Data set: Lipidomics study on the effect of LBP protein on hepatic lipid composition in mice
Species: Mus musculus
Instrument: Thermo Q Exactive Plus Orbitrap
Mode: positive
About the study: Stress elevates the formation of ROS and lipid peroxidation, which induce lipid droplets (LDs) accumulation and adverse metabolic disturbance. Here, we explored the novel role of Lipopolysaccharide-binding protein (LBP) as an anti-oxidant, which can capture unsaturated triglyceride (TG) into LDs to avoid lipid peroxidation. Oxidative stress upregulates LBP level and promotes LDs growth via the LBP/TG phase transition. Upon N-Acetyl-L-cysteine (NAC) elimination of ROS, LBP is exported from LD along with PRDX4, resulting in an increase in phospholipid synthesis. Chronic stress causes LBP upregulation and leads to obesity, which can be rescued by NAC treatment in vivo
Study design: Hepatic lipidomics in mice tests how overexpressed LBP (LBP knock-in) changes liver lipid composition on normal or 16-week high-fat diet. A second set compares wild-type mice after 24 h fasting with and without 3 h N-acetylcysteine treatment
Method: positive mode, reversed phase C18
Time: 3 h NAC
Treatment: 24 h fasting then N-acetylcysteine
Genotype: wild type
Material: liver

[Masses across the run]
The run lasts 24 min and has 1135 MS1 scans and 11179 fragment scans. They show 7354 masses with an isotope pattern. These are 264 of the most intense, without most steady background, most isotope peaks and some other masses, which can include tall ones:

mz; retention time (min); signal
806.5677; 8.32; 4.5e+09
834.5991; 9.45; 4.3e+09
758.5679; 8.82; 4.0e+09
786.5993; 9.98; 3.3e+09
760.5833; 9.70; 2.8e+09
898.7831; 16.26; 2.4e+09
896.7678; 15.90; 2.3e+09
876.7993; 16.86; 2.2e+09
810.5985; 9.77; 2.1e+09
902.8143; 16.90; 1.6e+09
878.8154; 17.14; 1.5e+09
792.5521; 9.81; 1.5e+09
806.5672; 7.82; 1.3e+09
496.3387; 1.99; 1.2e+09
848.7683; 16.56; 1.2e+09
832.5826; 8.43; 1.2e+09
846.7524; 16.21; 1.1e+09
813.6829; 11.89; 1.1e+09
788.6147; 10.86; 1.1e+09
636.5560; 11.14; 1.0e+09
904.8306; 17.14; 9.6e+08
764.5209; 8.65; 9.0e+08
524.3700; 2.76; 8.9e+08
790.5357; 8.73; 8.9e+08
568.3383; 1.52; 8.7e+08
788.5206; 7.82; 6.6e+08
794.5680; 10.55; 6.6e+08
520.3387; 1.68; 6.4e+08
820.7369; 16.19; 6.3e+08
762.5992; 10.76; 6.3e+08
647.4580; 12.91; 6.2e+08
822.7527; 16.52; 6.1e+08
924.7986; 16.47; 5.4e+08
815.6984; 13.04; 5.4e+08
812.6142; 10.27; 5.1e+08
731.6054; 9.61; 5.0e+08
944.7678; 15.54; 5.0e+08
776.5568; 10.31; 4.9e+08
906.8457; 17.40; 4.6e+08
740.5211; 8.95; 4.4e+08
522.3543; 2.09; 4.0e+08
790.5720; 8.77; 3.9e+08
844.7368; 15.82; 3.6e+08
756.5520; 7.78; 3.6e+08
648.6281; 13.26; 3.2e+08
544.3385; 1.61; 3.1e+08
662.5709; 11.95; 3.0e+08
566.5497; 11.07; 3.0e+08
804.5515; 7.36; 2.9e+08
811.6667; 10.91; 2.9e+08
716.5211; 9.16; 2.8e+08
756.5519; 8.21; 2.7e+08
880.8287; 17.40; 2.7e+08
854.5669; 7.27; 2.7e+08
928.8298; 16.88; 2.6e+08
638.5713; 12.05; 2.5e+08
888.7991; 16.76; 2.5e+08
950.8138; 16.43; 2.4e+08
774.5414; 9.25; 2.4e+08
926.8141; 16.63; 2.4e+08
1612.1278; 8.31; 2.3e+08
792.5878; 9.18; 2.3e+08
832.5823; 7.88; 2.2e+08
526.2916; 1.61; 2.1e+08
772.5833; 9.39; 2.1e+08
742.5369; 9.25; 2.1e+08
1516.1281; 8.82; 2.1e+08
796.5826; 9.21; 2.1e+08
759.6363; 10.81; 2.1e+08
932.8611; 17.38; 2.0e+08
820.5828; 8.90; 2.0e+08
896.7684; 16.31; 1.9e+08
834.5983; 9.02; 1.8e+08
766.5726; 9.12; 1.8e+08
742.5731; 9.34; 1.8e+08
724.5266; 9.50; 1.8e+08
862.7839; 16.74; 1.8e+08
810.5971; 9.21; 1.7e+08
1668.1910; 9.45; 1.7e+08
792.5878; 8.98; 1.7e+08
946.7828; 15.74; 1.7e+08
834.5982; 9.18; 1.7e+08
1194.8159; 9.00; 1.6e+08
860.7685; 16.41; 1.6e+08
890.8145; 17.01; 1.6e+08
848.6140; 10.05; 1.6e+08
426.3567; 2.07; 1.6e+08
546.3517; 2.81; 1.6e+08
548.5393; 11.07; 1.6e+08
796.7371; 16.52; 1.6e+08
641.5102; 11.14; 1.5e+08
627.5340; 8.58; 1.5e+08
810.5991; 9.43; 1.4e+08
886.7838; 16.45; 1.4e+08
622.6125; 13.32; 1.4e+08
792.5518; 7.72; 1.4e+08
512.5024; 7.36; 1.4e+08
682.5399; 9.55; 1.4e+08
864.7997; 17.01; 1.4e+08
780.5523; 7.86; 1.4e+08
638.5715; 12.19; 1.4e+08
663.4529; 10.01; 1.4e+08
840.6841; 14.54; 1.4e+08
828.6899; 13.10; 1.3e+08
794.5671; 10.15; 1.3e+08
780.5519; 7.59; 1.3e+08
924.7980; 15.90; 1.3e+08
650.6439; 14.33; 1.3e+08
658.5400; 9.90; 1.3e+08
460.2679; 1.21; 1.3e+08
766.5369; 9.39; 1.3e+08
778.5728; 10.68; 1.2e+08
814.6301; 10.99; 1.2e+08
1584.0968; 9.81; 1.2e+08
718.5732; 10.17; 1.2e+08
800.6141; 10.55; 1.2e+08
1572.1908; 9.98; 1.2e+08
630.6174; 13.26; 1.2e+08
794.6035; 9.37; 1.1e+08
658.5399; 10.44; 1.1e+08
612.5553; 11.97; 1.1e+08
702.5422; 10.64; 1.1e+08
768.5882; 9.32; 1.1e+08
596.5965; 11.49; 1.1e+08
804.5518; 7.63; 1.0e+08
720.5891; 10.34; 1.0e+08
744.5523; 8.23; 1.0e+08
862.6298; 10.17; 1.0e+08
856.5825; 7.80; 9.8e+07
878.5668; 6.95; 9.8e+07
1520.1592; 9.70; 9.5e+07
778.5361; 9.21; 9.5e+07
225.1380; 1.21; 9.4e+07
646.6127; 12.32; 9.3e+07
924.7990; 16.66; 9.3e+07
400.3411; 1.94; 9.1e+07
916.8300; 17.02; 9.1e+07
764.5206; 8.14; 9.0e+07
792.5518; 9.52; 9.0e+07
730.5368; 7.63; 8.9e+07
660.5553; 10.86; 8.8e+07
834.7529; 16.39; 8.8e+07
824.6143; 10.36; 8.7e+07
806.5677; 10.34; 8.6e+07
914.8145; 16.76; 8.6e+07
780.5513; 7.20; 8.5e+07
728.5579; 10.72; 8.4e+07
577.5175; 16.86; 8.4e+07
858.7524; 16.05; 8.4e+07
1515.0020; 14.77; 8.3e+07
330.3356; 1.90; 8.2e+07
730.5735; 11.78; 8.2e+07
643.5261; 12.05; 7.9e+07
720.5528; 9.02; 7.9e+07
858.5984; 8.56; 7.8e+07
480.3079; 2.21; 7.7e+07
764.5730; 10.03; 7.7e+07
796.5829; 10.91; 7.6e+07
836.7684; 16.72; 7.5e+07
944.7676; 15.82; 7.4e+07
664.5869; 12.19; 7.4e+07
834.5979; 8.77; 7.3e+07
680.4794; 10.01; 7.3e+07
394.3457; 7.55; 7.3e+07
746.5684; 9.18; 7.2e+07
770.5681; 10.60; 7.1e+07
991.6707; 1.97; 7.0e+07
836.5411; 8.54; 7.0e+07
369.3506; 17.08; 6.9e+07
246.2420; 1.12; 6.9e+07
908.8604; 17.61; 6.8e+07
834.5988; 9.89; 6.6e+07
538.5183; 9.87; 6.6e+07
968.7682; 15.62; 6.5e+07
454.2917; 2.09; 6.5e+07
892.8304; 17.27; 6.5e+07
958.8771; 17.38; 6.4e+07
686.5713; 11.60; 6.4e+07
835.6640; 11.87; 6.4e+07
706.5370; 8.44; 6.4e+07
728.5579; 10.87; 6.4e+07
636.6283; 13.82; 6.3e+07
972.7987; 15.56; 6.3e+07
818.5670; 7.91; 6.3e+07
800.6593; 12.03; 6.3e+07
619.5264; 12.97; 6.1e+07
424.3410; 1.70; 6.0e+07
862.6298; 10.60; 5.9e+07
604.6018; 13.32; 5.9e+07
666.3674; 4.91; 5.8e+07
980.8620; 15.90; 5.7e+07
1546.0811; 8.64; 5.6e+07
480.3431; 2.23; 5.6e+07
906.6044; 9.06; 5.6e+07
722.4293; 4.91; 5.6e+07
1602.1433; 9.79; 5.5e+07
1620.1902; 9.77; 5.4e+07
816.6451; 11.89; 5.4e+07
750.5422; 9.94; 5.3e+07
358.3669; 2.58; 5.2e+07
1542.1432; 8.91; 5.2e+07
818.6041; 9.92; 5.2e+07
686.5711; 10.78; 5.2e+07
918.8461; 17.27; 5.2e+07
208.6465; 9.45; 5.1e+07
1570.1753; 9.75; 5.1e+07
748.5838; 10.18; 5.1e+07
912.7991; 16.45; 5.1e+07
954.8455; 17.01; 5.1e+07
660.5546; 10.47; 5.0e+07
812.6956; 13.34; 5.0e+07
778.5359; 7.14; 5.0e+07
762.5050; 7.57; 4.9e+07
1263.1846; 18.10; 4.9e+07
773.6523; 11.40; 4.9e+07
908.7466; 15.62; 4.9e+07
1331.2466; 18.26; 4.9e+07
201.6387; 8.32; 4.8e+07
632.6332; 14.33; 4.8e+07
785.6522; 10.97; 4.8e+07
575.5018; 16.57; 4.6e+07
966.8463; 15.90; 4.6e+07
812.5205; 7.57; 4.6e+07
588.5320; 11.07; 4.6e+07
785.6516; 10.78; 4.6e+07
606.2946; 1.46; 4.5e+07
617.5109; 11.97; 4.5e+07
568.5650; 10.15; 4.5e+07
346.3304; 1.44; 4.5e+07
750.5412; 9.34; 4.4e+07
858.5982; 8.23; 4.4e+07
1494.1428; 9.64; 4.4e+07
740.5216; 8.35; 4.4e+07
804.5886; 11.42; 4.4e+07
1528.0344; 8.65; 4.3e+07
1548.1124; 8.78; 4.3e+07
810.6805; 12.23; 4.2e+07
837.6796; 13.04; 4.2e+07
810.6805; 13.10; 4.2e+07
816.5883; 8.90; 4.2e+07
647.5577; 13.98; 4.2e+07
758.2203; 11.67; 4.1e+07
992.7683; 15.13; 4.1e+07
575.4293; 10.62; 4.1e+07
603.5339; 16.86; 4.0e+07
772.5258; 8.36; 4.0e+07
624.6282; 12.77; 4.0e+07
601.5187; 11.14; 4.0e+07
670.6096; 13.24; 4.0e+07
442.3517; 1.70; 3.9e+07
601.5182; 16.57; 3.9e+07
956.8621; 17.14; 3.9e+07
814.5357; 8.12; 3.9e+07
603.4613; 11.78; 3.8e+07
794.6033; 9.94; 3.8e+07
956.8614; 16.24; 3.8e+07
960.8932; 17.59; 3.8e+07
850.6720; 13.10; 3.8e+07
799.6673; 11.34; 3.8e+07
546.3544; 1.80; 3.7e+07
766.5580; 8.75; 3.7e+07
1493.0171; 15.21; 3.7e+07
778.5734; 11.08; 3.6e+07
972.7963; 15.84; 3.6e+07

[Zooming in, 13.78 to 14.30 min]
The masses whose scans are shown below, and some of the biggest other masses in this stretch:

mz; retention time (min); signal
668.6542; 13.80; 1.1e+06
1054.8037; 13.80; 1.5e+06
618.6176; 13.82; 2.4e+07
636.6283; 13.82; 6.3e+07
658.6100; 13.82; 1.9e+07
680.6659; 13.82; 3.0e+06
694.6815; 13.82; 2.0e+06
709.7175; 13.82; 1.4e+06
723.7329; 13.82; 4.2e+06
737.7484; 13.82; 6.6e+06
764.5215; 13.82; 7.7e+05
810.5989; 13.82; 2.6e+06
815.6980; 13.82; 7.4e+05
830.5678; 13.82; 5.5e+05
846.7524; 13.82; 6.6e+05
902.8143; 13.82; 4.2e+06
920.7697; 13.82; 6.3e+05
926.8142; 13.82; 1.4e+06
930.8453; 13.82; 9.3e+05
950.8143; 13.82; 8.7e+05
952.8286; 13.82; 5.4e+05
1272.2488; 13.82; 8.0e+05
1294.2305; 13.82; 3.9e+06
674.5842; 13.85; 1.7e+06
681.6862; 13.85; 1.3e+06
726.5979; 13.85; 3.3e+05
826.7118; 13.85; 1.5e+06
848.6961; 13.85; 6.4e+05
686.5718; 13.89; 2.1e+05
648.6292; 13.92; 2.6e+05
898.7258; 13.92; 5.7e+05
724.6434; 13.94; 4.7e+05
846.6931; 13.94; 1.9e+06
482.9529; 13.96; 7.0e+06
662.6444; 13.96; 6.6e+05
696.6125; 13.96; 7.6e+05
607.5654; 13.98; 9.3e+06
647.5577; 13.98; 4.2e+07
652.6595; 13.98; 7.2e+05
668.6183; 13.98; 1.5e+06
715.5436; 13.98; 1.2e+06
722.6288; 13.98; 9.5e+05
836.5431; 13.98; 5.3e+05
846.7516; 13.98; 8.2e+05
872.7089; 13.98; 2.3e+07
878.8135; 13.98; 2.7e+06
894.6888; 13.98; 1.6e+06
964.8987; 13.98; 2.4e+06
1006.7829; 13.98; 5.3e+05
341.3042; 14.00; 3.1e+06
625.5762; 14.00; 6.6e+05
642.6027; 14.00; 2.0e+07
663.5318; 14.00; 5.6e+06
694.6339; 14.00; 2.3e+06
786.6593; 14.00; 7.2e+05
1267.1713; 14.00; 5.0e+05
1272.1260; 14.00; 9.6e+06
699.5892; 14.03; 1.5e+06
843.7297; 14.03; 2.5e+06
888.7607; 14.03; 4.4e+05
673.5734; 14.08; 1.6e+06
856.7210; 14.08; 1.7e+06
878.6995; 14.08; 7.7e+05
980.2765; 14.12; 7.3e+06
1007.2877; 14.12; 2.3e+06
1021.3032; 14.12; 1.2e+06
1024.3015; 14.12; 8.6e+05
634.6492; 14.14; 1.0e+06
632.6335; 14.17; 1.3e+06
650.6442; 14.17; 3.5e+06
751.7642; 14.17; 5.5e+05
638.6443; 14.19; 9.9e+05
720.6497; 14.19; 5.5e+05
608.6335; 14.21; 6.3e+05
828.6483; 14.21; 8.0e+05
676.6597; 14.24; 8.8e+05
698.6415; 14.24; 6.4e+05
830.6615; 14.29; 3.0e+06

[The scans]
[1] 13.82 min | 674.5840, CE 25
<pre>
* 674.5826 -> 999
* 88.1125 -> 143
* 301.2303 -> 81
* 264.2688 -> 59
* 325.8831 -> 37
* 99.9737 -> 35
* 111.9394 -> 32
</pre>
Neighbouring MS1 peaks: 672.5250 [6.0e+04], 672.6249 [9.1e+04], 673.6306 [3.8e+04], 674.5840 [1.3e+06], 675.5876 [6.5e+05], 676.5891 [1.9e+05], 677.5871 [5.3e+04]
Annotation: Lipid Cer 41:1;O2 (C41H81NO3, [M+K]+); chains and positions are not fixed. Another ion of the same compound would help confirm this.

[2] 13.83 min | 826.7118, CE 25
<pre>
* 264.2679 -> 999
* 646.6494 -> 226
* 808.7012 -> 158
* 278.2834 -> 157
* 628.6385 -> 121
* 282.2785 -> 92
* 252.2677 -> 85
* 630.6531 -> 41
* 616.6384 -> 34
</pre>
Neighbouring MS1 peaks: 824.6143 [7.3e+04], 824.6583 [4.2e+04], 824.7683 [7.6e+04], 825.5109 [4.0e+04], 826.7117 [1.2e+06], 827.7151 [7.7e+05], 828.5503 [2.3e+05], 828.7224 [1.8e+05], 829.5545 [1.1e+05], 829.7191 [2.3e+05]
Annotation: The fragments point to hexosylceramide: HexCer 18:1;O2/25:0, C49H95NO8, [M+H]+.

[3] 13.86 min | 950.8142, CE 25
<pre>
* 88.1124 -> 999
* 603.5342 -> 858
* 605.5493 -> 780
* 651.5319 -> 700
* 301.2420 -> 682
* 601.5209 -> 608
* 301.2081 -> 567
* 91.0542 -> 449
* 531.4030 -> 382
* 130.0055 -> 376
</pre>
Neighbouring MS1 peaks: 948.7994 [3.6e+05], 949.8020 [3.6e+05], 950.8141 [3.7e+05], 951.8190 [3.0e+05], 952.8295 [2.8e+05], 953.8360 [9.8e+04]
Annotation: The ion is C61H108NO6+.

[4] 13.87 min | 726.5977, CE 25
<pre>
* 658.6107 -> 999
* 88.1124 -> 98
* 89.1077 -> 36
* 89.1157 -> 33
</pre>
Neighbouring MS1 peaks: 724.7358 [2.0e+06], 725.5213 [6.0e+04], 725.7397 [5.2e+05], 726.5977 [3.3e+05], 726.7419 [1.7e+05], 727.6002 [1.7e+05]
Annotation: Formula candidates: C41H80N3O7+ 0.10. Fragments with one fitting formula: 88.1124 C5H14N+.

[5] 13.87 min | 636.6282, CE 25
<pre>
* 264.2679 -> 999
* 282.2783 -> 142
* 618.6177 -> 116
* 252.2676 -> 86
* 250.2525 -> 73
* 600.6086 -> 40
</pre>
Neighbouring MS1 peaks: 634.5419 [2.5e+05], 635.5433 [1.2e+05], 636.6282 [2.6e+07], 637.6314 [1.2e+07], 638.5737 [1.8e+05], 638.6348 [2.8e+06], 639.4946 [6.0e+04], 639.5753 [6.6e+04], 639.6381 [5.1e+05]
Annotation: Appears at about the same time as scan 1, and together they fit one molecule, C41H81NO3, as [M+K]+ there and [M+H]+ here. The fragments point to ceramide: Cer 18:1;O2/23:0, C41H81NO3, [M+H]+.

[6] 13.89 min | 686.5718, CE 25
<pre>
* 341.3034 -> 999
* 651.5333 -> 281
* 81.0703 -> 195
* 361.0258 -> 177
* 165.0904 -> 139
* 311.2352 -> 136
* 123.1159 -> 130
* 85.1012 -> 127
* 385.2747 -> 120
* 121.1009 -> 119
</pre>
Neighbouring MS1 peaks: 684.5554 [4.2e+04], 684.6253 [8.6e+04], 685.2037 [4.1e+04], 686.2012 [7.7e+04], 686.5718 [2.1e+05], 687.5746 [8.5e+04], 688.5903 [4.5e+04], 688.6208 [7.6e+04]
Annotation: Level 3: DG 18:0_22:6 | C43H72O5 | [M+NH4]+.

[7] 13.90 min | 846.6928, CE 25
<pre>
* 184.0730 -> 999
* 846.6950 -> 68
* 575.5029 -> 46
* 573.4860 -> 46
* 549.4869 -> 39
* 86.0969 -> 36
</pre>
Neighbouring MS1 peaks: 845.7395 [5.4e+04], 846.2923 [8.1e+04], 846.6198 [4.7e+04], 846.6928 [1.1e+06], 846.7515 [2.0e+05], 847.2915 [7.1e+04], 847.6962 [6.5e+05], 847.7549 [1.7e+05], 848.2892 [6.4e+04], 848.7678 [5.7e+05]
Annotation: phosphatidylcholine; PC 40:0; C48H96NO8P; [M+H]+.

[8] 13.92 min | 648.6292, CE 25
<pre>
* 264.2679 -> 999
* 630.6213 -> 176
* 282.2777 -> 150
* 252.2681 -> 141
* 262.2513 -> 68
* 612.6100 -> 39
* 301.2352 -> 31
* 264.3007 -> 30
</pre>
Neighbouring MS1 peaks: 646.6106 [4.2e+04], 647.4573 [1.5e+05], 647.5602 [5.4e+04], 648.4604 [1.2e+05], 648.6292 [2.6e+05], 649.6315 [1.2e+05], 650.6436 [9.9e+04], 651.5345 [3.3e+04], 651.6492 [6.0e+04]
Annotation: Cer 18:1;O2/24:1, C42H81NO3, [M+H]+; ceramide by its class-specific fragments.

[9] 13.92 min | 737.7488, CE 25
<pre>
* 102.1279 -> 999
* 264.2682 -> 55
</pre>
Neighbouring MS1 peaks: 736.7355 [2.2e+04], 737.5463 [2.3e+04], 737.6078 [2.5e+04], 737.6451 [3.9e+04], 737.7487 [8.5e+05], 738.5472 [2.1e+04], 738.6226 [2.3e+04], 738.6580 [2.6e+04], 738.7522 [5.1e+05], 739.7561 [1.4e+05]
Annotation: Formula candidates: C47H97N2O3+ 0.82. The first would be C47H96N2O3 as [M+H]+. Fragments with one fitting formula: 102.1279 C6H16N+.

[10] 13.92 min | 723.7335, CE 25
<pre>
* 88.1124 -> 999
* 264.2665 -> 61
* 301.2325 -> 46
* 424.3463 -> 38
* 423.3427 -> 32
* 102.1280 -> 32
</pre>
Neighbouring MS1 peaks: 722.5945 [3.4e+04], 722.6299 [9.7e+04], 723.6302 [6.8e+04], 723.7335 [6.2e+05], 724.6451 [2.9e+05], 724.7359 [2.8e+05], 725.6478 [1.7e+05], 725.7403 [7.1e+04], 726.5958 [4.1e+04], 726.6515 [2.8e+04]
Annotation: Formula candidates: C46H95N2O3+ 0.24. Fragments with one fitting formula: 88.1124 C5H14N+.

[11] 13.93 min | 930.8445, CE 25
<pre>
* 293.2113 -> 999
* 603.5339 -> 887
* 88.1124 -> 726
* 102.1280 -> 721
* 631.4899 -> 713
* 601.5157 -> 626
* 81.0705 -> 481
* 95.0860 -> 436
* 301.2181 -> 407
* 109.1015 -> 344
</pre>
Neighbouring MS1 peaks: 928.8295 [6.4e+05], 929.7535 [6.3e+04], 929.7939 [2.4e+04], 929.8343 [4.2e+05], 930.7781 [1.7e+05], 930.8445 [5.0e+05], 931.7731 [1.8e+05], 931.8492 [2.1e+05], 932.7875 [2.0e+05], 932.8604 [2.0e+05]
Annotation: Best ion formula, uncertain: C59H112NO6+.

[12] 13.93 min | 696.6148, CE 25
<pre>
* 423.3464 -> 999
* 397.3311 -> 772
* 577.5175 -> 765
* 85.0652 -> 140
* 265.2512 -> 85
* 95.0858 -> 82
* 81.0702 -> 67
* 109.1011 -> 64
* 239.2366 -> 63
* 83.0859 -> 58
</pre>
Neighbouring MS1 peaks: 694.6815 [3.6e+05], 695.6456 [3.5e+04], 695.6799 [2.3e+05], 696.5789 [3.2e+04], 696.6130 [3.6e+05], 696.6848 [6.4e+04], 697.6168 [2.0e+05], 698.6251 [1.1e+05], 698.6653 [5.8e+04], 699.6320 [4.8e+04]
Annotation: C42H82NO6+; most likely C42H78O6 as [M+NH4]+. No structure assigned. Class: Glycerolipids.

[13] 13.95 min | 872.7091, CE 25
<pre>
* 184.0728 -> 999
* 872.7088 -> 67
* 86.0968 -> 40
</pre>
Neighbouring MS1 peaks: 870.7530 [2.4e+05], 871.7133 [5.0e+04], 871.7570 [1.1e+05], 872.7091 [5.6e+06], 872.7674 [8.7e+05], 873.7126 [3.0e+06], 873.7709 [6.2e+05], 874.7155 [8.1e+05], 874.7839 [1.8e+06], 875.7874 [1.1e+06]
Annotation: PC 42:1, C50H98NO8P, [M+H]+; phosphatidylcholine by its class-specific fragments.

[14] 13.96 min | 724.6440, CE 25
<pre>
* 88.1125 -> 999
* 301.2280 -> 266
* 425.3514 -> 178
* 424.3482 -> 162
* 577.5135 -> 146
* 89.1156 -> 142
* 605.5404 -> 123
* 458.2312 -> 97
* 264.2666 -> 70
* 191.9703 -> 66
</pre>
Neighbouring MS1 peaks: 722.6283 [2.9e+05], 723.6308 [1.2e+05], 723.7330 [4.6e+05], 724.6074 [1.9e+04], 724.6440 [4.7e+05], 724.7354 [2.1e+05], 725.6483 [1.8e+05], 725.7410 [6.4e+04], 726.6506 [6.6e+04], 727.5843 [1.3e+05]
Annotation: Fragments with one fitting formula: 88.1125 C5H14N+.

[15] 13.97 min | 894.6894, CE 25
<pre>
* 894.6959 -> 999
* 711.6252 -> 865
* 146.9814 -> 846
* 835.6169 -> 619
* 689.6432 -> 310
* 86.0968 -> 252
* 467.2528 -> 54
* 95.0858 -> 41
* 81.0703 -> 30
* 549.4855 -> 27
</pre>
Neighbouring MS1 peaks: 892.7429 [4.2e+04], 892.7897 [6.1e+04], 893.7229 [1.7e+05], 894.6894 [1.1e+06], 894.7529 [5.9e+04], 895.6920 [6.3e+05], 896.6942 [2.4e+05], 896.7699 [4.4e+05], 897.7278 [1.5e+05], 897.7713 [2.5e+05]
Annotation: Appears at about the same time as scan 13, and the two masses fit one molecule, C50H98NO8P, as [M+H]+ there and [M+Na]+ here. Lipid PC 42:1 (C50H98NO8P, [M+Na]+); chains and positions are not fixed. Another ion of the same compound would help confirm this.

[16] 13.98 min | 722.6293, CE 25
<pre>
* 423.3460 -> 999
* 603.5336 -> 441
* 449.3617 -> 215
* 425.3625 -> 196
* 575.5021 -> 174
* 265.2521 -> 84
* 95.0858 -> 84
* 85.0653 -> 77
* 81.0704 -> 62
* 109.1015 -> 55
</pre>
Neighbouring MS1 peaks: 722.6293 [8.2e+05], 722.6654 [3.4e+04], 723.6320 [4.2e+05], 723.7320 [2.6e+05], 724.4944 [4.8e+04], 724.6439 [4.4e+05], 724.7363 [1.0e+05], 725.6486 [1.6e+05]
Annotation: Lipid: TG 41:2 (C44H80O6, [M+NH4]+).

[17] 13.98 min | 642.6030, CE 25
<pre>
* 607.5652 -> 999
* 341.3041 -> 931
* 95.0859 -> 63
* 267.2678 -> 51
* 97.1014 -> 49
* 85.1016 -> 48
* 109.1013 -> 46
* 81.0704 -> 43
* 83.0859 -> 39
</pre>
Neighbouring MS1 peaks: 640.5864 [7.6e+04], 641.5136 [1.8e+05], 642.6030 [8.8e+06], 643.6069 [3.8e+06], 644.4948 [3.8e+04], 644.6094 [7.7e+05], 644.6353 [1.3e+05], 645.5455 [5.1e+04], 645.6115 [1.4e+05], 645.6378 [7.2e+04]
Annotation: diacylglycerol; DG 18:0_18:0; C39H76O5; [M+NH4]+.

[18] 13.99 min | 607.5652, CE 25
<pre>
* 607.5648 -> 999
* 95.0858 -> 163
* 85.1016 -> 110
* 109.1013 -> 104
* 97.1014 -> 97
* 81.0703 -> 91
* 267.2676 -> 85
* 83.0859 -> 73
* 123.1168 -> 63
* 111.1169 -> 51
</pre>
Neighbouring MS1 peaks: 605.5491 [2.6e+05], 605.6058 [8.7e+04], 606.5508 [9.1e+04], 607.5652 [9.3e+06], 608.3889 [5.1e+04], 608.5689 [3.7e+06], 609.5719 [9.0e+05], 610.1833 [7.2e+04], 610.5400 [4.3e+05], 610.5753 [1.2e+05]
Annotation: Elutes with scan 17, and the two masses fit one molecule, C39H76O5, as [M+NH4]+ there and [M+H-H2O]+ here. The ion is then C39H75O4+.

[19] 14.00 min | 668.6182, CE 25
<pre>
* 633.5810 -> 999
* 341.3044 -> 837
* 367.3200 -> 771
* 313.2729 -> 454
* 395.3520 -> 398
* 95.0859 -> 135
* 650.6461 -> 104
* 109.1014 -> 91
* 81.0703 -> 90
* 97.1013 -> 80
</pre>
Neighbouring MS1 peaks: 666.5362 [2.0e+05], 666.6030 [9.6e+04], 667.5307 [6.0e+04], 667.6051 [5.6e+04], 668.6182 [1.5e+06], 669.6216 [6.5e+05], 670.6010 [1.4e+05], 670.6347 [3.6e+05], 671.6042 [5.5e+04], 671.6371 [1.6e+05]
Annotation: DG 38:1, C41H78O5, [M+NH4]+; diacylglycerol by its class-specific fragments.

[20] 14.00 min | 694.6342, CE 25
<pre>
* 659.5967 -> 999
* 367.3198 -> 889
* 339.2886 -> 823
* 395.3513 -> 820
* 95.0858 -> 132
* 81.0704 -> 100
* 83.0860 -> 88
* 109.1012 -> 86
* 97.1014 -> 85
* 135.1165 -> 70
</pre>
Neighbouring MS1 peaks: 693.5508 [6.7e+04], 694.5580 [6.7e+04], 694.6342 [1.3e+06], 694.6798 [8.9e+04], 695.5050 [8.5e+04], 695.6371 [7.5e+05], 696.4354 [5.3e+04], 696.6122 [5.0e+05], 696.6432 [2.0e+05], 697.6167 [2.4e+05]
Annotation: diacylglycerol; DG 40:2; C43H80O5; [M+NH4]+.

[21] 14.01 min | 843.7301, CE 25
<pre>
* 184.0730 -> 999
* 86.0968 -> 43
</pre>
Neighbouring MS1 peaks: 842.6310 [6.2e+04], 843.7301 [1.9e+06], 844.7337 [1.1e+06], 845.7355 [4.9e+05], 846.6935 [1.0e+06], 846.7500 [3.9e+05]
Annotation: The ion is C49H100N2O6P+.

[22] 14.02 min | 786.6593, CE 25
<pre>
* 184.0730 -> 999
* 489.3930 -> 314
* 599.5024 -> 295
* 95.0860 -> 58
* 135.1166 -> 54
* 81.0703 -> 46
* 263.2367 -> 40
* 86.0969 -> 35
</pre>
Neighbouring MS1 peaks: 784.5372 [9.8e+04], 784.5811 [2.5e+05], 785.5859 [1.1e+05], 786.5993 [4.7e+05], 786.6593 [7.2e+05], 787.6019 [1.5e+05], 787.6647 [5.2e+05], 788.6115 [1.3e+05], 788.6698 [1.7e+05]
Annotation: triacylglycerol; TG 46:5; C49H84O6; [M+NH4]+.

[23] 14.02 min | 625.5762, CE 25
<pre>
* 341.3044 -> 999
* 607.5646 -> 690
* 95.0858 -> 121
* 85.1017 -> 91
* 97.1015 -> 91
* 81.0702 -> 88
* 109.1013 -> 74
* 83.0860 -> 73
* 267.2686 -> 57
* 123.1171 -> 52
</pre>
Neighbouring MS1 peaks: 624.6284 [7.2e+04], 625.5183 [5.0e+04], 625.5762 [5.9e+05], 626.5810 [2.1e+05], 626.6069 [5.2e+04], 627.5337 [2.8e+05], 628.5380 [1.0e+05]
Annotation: Appears at about the same time as scan 17, and together they fit one molecule, C39H76O5, as [M+NH4]+ there and [M+H]+ here. So this ion is probably C39H77O5+.

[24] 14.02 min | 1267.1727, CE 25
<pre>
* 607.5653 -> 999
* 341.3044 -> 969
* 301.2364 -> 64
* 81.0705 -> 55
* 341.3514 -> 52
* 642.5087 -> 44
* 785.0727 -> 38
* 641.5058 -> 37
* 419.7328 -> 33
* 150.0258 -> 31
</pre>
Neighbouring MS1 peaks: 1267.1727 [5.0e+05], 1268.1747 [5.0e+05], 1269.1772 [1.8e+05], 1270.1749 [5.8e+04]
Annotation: Elutes with scan 17, and the two masses fit one molecule, C39H76O5, as [M+NH4]+ there and [2M+NH4]+ here. That would make the ion C78H156NO10+.

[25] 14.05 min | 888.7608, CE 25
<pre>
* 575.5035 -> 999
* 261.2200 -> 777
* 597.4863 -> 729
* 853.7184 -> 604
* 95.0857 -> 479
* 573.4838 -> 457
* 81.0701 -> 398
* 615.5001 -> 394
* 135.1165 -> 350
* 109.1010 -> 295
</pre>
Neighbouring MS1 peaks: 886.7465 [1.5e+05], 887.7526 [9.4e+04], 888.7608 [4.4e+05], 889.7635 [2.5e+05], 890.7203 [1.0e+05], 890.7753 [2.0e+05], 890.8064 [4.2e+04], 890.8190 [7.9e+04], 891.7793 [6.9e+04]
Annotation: The ion is C55H102NO7+.

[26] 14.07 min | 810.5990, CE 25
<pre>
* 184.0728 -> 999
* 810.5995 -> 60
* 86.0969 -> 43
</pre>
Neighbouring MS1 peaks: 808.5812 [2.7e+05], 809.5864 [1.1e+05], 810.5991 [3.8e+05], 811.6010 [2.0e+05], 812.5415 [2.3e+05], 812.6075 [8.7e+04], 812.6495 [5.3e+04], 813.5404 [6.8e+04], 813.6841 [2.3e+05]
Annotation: Level 3: PC 38:4 | C46H84NO8P | [M+H]+.

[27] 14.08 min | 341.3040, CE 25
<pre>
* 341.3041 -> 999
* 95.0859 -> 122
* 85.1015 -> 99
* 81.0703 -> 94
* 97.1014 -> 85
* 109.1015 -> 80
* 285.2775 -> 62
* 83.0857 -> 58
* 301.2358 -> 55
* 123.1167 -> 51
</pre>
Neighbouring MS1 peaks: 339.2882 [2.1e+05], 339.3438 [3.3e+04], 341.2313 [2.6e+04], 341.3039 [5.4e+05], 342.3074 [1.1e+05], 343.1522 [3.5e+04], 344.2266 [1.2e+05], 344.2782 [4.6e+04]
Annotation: The ion is C21H41O3+.

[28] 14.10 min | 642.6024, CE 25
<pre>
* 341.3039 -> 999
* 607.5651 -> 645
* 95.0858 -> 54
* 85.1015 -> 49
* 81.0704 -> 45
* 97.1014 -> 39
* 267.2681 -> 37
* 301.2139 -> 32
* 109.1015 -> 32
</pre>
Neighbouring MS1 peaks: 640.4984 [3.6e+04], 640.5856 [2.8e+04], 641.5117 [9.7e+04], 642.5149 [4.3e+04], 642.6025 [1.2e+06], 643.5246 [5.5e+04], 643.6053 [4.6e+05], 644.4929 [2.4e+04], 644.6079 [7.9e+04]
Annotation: Fragments are those of a diacylglycerol. Mass fits DG 18:0_18:0, C39H76O5, as [M+NH4]+.

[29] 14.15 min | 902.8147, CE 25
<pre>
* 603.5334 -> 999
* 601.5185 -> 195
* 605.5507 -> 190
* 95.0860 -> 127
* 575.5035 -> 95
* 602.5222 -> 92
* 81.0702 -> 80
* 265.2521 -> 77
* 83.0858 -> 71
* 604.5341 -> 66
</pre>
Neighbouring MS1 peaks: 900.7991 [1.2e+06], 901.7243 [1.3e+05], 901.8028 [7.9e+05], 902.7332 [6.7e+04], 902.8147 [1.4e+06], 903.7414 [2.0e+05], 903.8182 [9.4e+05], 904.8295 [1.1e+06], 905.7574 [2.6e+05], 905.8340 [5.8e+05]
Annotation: Lipid: TG 54:3 (C57H104O6, [M+NH4]+).

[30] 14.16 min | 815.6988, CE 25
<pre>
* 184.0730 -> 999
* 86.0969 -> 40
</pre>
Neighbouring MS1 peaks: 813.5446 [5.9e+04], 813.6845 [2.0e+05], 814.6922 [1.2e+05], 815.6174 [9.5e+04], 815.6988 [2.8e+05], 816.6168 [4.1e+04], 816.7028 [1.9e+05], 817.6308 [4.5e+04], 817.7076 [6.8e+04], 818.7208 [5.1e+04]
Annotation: sphingomyelin; SM 42:1;O2; C47H95N2O6P; [M+H]+.

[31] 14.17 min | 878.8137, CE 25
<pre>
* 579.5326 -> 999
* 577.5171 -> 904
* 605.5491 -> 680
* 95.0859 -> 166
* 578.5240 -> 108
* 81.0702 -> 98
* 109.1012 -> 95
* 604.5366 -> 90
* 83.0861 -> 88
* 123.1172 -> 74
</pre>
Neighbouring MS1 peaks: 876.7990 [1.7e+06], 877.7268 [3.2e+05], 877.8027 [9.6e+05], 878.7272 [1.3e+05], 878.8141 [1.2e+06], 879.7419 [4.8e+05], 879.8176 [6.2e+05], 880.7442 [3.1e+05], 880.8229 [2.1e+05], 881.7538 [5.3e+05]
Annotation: triacylglycerol; TG 52:1; C55H104O6; [M+NH4]+. Only the total of carbons and double bonds is known.

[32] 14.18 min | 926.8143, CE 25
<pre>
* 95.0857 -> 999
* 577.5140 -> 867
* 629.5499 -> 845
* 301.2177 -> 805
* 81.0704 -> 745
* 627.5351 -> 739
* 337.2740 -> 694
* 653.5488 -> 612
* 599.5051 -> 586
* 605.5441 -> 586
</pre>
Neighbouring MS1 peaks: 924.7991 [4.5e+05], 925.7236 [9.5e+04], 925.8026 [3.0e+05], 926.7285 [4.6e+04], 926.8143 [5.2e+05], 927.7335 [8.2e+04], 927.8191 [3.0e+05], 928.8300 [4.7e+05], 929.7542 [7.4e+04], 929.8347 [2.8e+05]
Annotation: The ion is C59H108NO6+.

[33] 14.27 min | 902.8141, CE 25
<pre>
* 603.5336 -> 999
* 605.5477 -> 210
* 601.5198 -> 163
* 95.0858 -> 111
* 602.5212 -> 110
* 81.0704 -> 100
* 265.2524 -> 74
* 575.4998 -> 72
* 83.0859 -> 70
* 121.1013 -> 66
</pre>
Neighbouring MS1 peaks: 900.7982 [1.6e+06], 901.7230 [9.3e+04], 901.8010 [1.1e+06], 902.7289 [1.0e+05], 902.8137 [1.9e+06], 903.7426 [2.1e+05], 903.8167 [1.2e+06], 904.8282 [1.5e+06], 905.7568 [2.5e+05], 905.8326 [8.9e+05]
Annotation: Level 3: TG 54:3 | C57H104O6 | [M+NH4]+.

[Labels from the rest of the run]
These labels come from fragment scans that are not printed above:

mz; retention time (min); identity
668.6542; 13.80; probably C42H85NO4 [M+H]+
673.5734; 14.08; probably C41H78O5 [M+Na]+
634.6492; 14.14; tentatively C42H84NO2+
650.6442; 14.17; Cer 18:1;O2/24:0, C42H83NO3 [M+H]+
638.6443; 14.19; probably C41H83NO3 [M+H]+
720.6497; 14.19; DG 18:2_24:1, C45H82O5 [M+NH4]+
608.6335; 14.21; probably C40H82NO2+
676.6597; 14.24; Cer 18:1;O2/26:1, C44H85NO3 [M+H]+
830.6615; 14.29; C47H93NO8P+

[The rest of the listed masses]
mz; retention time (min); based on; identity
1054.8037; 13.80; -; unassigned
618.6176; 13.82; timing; probably [M+H-H2O]+ of the molecule that gives 636.6283 (Cer 18:1;O2/23:0)
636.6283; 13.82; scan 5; Cer 18:1;O2/23:0, C41H81NO3 [M+H]+
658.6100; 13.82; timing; probably [M+Na]+ of the molecule that gives 636.6283 (Cer 18:1;O2/23:0)
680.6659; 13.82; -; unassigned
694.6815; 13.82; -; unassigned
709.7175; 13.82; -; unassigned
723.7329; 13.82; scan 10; unassigned
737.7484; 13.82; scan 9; unassigned
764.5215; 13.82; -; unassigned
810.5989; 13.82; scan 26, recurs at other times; PC 38:4, C46H84NO8P [M+H]+ (perhaps background, or a peak's tail)
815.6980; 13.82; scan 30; SM 42:1;O2, C47H95N2O6P [M+H]+
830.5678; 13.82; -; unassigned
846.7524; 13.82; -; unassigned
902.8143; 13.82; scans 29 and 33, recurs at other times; TG 54:3, C57H104O6 [M+NH4]+ (perhaps background, or a peak's tail)
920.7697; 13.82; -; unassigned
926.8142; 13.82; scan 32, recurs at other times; C59H108NO6+ (perhaps background, or a peak's tail)
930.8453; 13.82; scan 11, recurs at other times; tentatively C59H112NO6+ (perhaps background, or a peak's tail)
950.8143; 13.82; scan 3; C61H108NO6+
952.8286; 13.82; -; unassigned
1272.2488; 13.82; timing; probably [2M+H]+ of the molecule that gives 636.6283 (Cer 18:1;O2/23:0)
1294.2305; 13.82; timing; probably [2M+Na]+ of the molecule that gives 636.6283 (Cer 18:1;O2/23:0)
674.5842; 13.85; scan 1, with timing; probably [M+K]+ of the molecule that gives 636.6283 (Cer 18:1;O2/23:0)
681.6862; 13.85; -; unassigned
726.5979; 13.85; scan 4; unassigned
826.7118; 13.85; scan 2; HexCer 18:1;O2/25:0, C49H95NO8 [M+H]+
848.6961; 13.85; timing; probably [M+Na]+ of the molecule that gives 826.7118 (HexCer 18:1;O2/25:0)
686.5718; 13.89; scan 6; DG 18:0_22:6, C43H72O5 [M+NH4]+
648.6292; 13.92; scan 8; Cer 18:1;O2/24:1, C42H81NO3 [M+H]+
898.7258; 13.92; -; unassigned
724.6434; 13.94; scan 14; unassigned
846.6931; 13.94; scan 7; PC 40:0, C48H96NO8P [M+H]+
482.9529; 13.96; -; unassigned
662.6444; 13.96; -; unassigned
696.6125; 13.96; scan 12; probably C42H78O6 [M+NH4]+
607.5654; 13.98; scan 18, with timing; probably [M+H-H2O]+ of the molecule that gives 642.6027 (DG 18:0_18:0)
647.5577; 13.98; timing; probably [M+Na]+ of the molecule that gives 642.6027 (DG 18:0_18:0)
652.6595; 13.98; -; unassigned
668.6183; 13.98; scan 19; DG 38:1, C41H78O5 [M+NH4]+
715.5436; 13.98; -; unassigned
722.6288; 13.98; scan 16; TG 41:2, C44H80O6 [M+NH4]+
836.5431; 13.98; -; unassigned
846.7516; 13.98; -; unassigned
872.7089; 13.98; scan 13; PC 42:1, C50H98NO8P [M+H]+
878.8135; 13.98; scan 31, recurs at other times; TG 52:1, C55H104O6 [M+NH4]+ (perhaps background, or a peak's tail)
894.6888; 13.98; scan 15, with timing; probably [M+Na]+ of the molecule that gives 872.7089 (PC 42:1)
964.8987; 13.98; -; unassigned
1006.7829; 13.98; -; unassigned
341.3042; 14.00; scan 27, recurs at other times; C21H41O3+ (perhaps background, or a peak's tail)
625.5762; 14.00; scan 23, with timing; probably [M+H]+ of the molecule that gives 642.6027 (DG 18:0_18:0)
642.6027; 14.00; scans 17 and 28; DG 18:0_18:0, C39H76O5 [M+NH4]+
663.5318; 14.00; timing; probably [M+K]+ of the molecule that gives 642.6027 (DG 18:0_18:0)
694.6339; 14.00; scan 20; DG 40:2, C43H80O5 [M+NH4]+
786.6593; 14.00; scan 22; TG 46:5, C49H84O6 [M+NH4]+
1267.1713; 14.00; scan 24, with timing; probably [2M+NH4]+ of the molecule that gives 642.6027 (DG 18:0_18:0)
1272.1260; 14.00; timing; probably [2M+Na]+ of the molecule that gives 642.6027 (DG 18:0_18:0)
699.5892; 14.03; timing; probably [M+Na]+ of the molecule that gives 694.6339 (DG 40:2)
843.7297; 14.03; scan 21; C49H100N2O6P+
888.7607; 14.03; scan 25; C55H102NO7+
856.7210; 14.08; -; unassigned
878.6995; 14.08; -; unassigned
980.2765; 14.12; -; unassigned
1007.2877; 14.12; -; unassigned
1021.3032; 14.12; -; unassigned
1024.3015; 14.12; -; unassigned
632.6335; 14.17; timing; probably [M+H-H2O]+ of the molecule that gives 650.6442 (Cer 18:1;O2/24:0)
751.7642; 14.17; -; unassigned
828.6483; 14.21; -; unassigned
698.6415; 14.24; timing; probably [M+Na]+ of the molecule that gives 676.6597 (Cer 18:1;O2/26:1)

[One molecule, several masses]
- At 13.82 min, 6 masses probably come from one molecule, Cer 18:1;O2/23:0 (C41H81NO3): 636.6283 [M+H]+, 658.6100 [M+Na]+, 674.5842 [M+K]+, 618.6176 [M+H-H2O]+, 1272.2488 [2M+H]+ and 1294.2305 [2M+Na]+.
- At 13.85 min, 2 masses probably come from one molecule, HexCer 18:1;O2/25:0 (C49H95NO8): 826.7118 [M+H]+ and 848.6961 [M+Na]+.
- At 13.98 min, 2 masses probably come from one molecule, PC 42:1 (C50H98NO8P): 872.7089 [M+H]+ and 894.6888 [M+Na]+.
- At 14.00 min, 7 masses probably come from one molecule, DG 18:0_18:0 (C39H76O5): 642.6027 [M+NH4]+, 625.5762 [M+H]+, 647.5577 [M+Na]+, 663.5318 [M+K]+, 607.5654 [M+H-H2O]+, 1272.1260 [2M+Na]+ and 1267.1713 [2M+NH4]+.
- At 14.00 min, 2 masses probably come from one molecule, DG 40:2 (C43H80O5): 694.6339 [M+NH4]+ and 699.5892 [M+Na]+.
- At 14.17 min, 2 masses probably come from one molecule, Cer 18:1;O2/24:0 (C42H83NO3): 650.6442 [M+H]+ and 632.6335 [M+H-H2O]+.
- At 14.24 min, 2 masses probably come from one molecule, Cer 18:1;O2/26:1 (C44H85NO3): 676.6597 [M+H]+ and 698.6415 [M+Na]+.